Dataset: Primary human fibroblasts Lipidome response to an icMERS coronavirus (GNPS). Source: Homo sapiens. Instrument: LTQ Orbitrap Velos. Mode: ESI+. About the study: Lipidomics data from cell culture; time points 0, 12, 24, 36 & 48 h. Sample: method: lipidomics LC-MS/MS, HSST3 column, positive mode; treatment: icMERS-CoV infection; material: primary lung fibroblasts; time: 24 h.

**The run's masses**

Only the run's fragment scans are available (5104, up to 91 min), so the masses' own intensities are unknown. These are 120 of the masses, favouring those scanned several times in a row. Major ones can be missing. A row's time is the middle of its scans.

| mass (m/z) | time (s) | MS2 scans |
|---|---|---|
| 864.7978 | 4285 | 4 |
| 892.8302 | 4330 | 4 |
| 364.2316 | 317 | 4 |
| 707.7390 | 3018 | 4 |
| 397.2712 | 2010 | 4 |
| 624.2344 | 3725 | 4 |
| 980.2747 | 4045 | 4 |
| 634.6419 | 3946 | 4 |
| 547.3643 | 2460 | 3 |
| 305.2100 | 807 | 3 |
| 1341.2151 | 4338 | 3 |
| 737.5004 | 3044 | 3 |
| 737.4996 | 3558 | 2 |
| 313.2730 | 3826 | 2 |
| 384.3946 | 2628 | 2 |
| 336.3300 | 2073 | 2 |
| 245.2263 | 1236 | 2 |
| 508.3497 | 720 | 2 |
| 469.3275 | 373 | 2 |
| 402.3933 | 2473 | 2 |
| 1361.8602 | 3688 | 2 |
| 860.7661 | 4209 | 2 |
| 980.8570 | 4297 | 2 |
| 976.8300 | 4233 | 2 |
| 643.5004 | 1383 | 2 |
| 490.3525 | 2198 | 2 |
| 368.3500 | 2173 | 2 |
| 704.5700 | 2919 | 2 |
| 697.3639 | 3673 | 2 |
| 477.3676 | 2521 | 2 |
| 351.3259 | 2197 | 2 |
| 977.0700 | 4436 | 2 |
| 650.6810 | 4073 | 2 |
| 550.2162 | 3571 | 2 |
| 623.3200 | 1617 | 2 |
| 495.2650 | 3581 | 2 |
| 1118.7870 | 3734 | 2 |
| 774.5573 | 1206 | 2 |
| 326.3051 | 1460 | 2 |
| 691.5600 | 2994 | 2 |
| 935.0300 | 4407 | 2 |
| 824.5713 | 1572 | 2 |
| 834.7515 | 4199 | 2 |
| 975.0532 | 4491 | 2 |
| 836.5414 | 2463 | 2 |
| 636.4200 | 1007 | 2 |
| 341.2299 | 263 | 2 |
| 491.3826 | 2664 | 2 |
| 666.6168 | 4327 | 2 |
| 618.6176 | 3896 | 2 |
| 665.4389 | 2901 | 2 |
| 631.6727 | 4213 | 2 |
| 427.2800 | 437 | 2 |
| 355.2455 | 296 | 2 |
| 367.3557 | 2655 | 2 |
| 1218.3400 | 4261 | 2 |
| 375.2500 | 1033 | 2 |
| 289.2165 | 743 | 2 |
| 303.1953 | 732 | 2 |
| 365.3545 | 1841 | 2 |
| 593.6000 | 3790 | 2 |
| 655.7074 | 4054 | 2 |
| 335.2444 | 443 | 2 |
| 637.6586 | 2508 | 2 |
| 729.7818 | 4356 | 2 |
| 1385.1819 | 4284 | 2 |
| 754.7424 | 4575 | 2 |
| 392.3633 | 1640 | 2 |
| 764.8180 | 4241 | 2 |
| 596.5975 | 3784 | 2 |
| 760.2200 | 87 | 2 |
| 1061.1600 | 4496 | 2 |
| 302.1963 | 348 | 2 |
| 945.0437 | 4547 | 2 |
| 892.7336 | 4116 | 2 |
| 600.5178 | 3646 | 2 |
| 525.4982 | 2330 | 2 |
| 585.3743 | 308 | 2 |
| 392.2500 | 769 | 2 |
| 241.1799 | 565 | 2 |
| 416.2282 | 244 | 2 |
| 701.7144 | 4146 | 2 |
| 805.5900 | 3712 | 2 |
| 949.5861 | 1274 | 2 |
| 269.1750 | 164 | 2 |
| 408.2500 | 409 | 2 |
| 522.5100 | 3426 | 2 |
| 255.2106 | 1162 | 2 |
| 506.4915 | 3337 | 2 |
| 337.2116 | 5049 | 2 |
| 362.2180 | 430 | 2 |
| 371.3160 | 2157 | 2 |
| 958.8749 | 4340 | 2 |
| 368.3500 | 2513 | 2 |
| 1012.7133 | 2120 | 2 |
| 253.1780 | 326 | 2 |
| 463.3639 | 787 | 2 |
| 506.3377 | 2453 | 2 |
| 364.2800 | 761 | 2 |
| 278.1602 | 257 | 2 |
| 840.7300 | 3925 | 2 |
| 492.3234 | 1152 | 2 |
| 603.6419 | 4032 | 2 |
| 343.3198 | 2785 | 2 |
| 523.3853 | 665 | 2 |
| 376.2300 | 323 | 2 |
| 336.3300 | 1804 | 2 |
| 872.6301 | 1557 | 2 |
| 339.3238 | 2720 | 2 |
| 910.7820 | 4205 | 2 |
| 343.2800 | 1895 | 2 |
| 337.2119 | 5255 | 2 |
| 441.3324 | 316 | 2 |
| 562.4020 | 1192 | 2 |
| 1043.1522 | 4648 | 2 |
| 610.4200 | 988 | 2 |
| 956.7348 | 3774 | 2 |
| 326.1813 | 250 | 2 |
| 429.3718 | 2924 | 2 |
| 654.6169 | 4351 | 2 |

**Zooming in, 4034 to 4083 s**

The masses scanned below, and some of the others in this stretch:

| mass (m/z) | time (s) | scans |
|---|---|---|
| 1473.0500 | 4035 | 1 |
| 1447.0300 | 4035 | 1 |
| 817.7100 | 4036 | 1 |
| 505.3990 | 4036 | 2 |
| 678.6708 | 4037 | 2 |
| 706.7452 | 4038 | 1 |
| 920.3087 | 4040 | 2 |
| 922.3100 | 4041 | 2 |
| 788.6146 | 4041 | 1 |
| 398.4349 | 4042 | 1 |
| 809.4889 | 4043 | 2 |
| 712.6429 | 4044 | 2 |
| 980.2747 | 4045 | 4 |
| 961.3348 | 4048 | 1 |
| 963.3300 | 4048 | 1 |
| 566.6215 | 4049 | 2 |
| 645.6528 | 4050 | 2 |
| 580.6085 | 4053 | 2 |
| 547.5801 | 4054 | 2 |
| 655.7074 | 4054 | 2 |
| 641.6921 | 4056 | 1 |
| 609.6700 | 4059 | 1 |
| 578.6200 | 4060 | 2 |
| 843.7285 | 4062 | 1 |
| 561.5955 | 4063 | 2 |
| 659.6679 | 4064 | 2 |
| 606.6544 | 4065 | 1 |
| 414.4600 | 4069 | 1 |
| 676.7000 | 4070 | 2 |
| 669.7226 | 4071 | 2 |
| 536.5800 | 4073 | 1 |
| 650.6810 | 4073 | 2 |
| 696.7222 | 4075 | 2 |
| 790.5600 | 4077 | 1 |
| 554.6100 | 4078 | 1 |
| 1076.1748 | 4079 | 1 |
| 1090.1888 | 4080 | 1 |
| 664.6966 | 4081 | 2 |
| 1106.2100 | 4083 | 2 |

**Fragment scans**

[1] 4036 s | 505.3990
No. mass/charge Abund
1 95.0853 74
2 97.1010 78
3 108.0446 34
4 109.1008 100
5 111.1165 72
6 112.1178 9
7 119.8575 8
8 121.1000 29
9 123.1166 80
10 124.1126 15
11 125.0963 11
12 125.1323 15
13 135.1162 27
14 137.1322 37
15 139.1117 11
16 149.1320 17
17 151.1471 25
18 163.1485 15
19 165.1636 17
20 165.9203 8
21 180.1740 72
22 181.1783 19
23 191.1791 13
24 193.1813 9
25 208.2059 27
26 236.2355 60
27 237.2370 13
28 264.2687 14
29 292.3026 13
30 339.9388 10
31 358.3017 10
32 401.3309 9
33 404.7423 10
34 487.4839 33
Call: Ion formula probably C30H53N2O4+. Confidence 0.59.
Peak formulas, by exact mass: m/z 264.2687 C18H34N+; m/z 236.2355 C16H30N+; m/z 208.2059 C14H26N+; m/z 191.1791 C14H23+; m/z 180.1740 C12H22N+; m/z 165.1636 C12H21+; m/z 163.1485 C12H19+; m/z 151.1471 C11H19+; m/z 149.1320 C11H17+; m/z 139.1117 C9H15O+; m/z 137.1322 C10H17+; m/z 135.1162 C10H15+; m/z 125.1323 C9H17+; m/z 125.0963 C8H13O+; m/z 124.1126 C8H14N+; m/z 123.1166 C9H15+; m/z 121.1000 C9H13+; m/z 111.1165 C8H15+; m/z 109.1008 C8H13+; m/z 108.0446 C6H6NO+; m/z 97.1010 C7H13+; m/z 95.0853 C7H11+

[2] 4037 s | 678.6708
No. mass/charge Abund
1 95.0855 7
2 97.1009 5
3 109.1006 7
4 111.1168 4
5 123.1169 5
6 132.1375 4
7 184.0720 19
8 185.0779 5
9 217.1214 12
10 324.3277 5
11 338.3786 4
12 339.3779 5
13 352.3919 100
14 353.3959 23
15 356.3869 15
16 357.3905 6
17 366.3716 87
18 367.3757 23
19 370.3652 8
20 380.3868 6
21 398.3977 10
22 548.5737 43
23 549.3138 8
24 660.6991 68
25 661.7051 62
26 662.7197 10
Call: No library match. No confident formula. By mass alone: 123.1169 C9H15+, 109.1006 C8H13+, 97.1009 C7H13+, 95.0855 C7H11+.

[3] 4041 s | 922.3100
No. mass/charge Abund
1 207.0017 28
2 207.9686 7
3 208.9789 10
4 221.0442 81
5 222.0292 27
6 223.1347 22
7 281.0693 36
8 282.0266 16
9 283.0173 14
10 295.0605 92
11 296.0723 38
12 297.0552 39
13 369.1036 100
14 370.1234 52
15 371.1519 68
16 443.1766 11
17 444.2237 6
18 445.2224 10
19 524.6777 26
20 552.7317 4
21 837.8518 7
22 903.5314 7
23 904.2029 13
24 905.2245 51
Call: Likely siloxane background ion. A better scan would help confirm this. Confidence 0.93.

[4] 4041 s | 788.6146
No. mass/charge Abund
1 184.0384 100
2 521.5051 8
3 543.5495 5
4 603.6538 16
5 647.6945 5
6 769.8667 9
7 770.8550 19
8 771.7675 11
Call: Tentatively the lipid PC 36:1 (C44H86NO8P, [M+H]+). Confidence 0.58.
Peak formulas, by exact mass: m/z 543.5495 C38H71O+; m/z 184.0384 C11H6NO2+

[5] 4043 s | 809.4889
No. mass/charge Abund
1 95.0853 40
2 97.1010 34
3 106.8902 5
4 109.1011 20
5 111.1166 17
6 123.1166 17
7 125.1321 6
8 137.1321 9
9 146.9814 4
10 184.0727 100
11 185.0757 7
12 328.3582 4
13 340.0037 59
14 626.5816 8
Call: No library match. No confident formula. By mass alone: 137.1321 C10H17+, 125.1321 C9H17+, 123.1166 C9H15+, 111.1166 C8H15+, 109.1011 C8H13+, 97.1010 C7H13+, 95.0853 C7H11+.

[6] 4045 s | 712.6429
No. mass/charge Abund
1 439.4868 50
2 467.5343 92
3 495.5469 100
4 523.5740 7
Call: Ion formula probably C43H86NO6+. Confidence 0.65.
Peak formulas, by exact mass: m/z 495.5469 C34H71O+; m/z 439.4868 C30H63O+

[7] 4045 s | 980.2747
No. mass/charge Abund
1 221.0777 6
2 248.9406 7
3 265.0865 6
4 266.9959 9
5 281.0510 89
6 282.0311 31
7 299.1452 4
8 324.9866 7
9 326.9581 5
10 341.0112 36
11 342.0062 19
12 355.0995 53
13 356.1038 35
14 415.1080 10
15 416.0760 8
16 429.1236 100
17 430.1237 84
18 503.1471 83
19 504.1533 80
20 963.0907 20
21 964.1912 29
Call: Likely siloxane background ion. A better scan would help confirm this. Confidence 0.93.

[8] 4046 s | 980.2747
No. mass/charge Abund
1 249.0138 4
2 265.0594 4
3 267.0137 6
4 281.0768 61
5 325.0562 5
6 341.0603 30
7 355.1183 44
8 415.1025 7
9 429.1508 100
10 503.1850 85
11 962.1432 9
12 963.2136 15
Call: Likely siloxane background ion. A better scan would help confirm this. Confidence 0.93.

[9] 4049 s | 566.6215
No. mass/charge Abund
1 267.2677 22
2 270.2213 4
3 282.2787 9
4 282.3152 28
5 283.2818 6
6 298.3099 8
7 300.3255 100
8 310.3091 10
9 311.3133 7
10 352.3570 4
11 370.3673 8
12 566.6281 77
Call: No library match. Tentative formulas, best first: C38H80NO+, score 0.57. The first would be C38H79NO as [M+H]+. Assuming C38H80NO+: peaks explained: 300.3255 C19H42NO+, 298.3099 C19H40NO+, 282.3152 C19H40N+, 267.2677 C18H35O+.

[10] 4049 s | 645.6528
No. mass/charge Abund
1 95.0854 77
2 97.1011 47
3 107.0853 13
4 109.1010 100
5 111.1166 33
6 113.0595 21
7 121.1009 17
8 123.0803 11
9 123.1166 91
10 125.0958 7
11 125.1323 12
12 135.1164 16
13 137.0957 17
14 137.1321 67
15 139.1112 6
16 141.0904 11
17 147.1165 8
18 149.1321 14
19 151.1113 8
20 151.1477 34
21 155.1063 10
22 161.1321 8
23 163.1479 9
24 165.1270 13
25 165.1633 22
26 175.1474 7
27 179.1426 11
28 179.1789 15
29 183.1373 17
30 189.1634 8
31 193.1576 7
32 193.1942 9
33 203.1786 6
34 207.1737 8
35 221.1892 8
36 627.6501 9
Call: Ion formula probably C44H85O2+. Confidence 0.64.
Peak formulas, by exact mass: m/z 221.1892 C15H25O+; m/z 207.1737 C14H23O+; m/z 203.1786 C15H23+; m/z 193.1942 C14H25+; m/z 193.1576 C13H21O+; m/z 189.1634 C14H21+; m/z 183.1373 C11H19O2+; m/z 179.1789 C13H23+; m/z 179.1426 C12H19O+; m/z 175.1474 C13H19+; m/z 165.1633 C12H21+; m/z 165.1270 C11H17O+; m/z 163.1479 C12H19+; m/z 161.1321 C12H17+; m/z 155.1063 C9H15O2+; m/z 151.1477 C11H19+; m/z 151.1113 C10H15O+; m/z 149.1321 C11H17+; m/z 147.1165 C11H15+; m/z 141.0904 C8H13O2+; m/z 139.1112 C9H15O+; m/z 137.1321 C10H17+; m/z 137.0957 C9H13O+; m/z 135.1164 C10H15+; m/z 125.1323 C9H17+; m/z 125.0958 C8H13O+; m/z 123.1166 C9H15+; m/z 123.0803 C8H11O+; m/z 121.1009 C9H13+; m/z 113.0595 C6H9O2+; m/z 111.1166 C8H15+; m/z 109.1010 C8H13+; m/z 107.0853 C8H11+; m/z 97.1011 C7H13+; m/z 95.0854 C7H11+

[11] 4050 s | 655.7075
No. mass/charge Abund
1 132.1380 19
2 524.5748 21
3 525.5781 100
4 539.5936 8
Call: Likely inorganic or metal-containing ion. Confidence 0.80.

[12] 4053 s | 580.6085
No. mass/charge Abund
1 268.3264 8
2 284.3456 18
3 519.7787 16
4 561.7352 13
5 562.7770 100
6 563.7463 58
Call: Likely inorganic or metal-containing ion. A better scan would help confirm this. Confidence 0.78.

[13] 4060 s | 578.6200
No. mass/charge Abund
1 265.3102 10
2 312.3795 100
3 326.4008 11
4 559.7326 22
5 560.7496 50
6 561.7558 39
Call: Ion formula probably C39H80NO+. A better scan would help confirm this.

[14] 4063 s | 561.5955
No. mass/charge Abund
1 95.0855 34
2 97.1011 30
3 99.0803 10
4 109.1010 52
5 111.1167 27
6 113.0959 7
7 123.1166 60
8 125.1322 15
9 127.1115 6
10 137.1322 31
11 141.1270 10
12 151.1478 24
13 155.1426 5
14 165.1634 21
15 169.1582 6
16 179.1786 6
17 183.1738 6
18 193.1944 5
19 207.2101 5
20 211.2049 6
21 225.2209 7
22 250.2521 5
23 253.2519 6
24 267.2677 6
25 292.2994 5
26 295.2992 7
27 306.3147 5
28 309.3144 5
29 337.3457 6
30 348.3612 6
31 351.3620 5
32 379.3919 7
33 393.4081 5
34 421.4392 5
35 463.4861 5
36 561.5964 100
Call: Ion formula probably C39H77O+. Confidence 0.57.
Structure candidates for C39H76O [M+H]+, most likely first: nonatriacont-30-en-2-one, CCCCCCCCC=CCCCCCCCCCCCCCCCCCCCCCCCCCCCC(C)=O, p=0.35; other, p=0.65
Peak formulas, by exact mass: m/z 561.5964 C39H77O+ (precursor); m/z 463.4861 C32H63O+ (loss of C7H14); m/z 421.4392 C29H57O+; m/z 393.4081 C27H53O+; m/z 379.3919 C26H51O+; m/z 351.3620 C24H47O+; m/z 337.3457 C23H45O+; m/z 309.3144 C21H41O+; m/z 295.2992 C20H39O+; m/z 267.2677 C18H35O+; m/z 253.2519 C17H33O+; m/z 225.2209 C15H29O+; m/z 211.2049 C14H27O+; m/z 207.2101 C15H27+; m/z 193.1944 C14H25+; m/z 183.1738 C12H23O+; m/z 179.1786 C13H23+; m/z 169.1582 C11H21O+; m/z 165.1634 C12H21+; m/z 155.1426 C10H19O+; m/z 151.1478 C11H19+; m/z 141.1270 C9H17O+; m/z 137.1322 C10H17+; m/z 127.1115 C8H15O+; m/z 125.1322 C9H17+; m/z 123.1166 C9H15+; m/z 113.0959 C7H13O+; m/z 111.1167 C8H15+; m/z 109.1010 C8H13+; m/z 99.0803 C6H11O+; m/z 97.1011 C7H13+; m/z 95.0855 C7H11+

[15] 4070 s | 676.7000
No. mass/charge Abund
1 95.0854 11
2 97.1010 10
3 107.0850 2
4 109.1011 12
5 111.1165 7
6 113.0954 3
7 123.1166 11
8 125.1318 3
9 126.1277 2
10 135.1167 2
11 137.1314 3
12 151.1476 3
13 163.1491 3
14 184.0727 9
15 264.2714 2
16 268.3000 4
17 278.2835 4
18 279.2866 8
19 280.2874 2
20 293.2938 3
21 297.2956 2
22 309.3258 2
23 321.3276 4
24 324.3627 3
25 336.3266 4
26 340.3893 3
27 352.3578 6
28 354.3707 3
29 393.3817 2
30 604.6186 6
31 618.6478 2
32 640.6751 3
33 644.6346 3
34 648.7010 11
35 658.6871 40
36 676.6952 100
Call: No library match. Tentative formulas, best first: C45H90NO2+, score 0.76. Assuming C45H90NO2+: fragment formulas: 658.6871 C45H88NO+, 648.7010 C44H90NO+, 640.6751 C45H86N+, 354.3707 C23H48NO+, 352.3578 C23H46NO+, 336.3266 C22H42NO+, 324.3627 C22H46N+, 278.2835 C19H36N+, 268.3000 C18H38N+, 163.1491 C12H19+, 151.1476 C11H19+, 137.1314 C10H17+, 135.1167 C10H15+, 126.1277 C8H16N+, 125.1318 C9H17+, 123.1166 C9H15+, 113.0954 C7H13O+, 111.1165 C8H15+, 109.1011 C8H13+, 107.0850 C8H11+, 97.1010 C7H13+, 95.0854 C7H11+. Neutral losses: H2O to 658.6871.

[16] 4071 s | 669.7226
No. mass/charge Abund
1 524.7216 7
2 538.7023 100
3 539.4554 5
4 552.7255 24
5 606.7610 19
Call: Likely inorganic or metal-containing ion. Confidence 0.80.

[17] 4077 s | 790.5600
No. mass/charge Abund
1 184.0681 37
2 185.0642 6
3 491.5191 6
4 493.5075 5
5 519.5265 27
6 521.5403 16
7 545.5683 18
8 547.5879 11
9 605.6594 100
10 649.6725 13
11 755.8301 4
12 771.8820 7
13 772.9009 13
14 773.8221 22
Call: Ion formula probably C42H81NO10P+.

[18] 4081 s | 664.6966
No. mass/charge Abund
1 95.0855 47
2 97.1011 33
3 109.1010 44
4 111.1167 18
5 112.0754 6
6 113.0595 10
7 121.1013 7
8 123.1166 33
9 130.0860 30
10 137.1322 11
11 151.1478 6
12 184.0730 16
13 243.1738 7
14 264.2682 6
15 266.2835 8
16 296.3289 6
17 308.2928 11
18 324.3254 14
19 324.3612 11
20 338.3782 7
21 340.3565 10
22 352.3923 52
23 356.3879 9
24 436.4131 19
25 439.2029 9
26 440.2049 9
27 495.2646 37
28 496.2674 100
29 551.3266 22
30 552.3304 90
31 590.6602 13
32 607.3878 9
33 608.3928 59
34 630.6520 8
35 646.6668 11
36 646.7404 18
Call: Ion formula probably C44H90NO2+. A better scan would help confirm this.

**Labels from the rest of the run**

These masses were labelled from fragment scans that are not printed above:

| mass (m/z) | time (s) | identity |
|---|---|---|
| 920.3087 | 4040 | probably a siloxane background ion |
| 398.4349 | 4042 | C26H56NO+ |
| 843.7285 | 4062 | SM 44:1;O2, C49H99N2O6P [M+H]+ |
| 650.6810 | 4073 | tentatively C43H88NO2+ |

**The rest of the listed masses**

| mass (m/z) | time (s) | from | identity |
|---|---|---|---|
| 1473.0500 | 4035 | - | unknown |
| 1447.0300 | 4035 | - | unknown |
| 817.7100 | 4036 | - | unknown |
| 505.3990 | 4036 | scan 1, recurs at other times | tentatively C30H53N2O4+ (perhaps background, or a peak's tail) |
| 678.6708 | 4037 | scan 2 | unknown |
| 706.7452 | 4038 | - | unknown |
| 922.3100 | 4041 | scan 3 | probably a siloxane background ion |
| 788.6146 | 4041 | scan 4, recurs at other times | tentatively PC 36:1, C44H86NO8P [M+H]+ (perhaps background, or a peak's tail) |
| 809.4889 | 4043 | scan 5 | unknown |
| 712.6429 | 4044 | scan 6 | tentatively C43H86NO6+ |
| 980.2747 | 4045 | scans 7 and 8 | probably a siloxane background ion |
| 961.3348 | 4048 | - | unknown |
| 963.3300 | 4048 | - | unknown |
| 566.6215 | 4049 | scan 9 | unknown |
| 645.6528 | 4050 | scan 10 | tentatively C44H85O2+ |
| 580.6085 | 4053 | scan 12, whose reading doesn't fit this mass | unknown |
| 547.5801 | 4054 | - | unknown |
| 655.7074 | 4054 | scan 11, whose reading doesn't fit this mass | unknown |
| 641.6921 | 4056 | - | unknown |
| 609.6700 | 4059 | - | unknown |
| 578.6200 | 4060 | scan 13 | tentatively C39H80NO+ |
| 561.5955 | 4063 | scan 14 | tentatively C39H77O+ |
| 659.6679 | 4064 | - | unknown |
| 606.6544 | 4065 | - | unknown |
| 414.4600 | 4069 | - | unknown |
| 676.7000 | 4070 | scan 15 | unknown |
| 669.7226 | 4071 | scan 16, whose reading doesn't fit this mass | unknown |
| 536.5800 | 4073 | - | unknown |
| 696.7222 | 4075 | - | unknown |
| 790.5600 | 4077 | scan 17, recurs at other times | tentatively C42H81NO10P+ (perhaps background, or a peak's tail) |
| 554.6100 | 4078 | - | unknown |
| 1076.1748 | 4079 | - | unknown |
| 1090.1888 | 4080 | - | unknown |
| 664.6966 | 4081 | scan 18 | tentatively C44H90NO2+ |
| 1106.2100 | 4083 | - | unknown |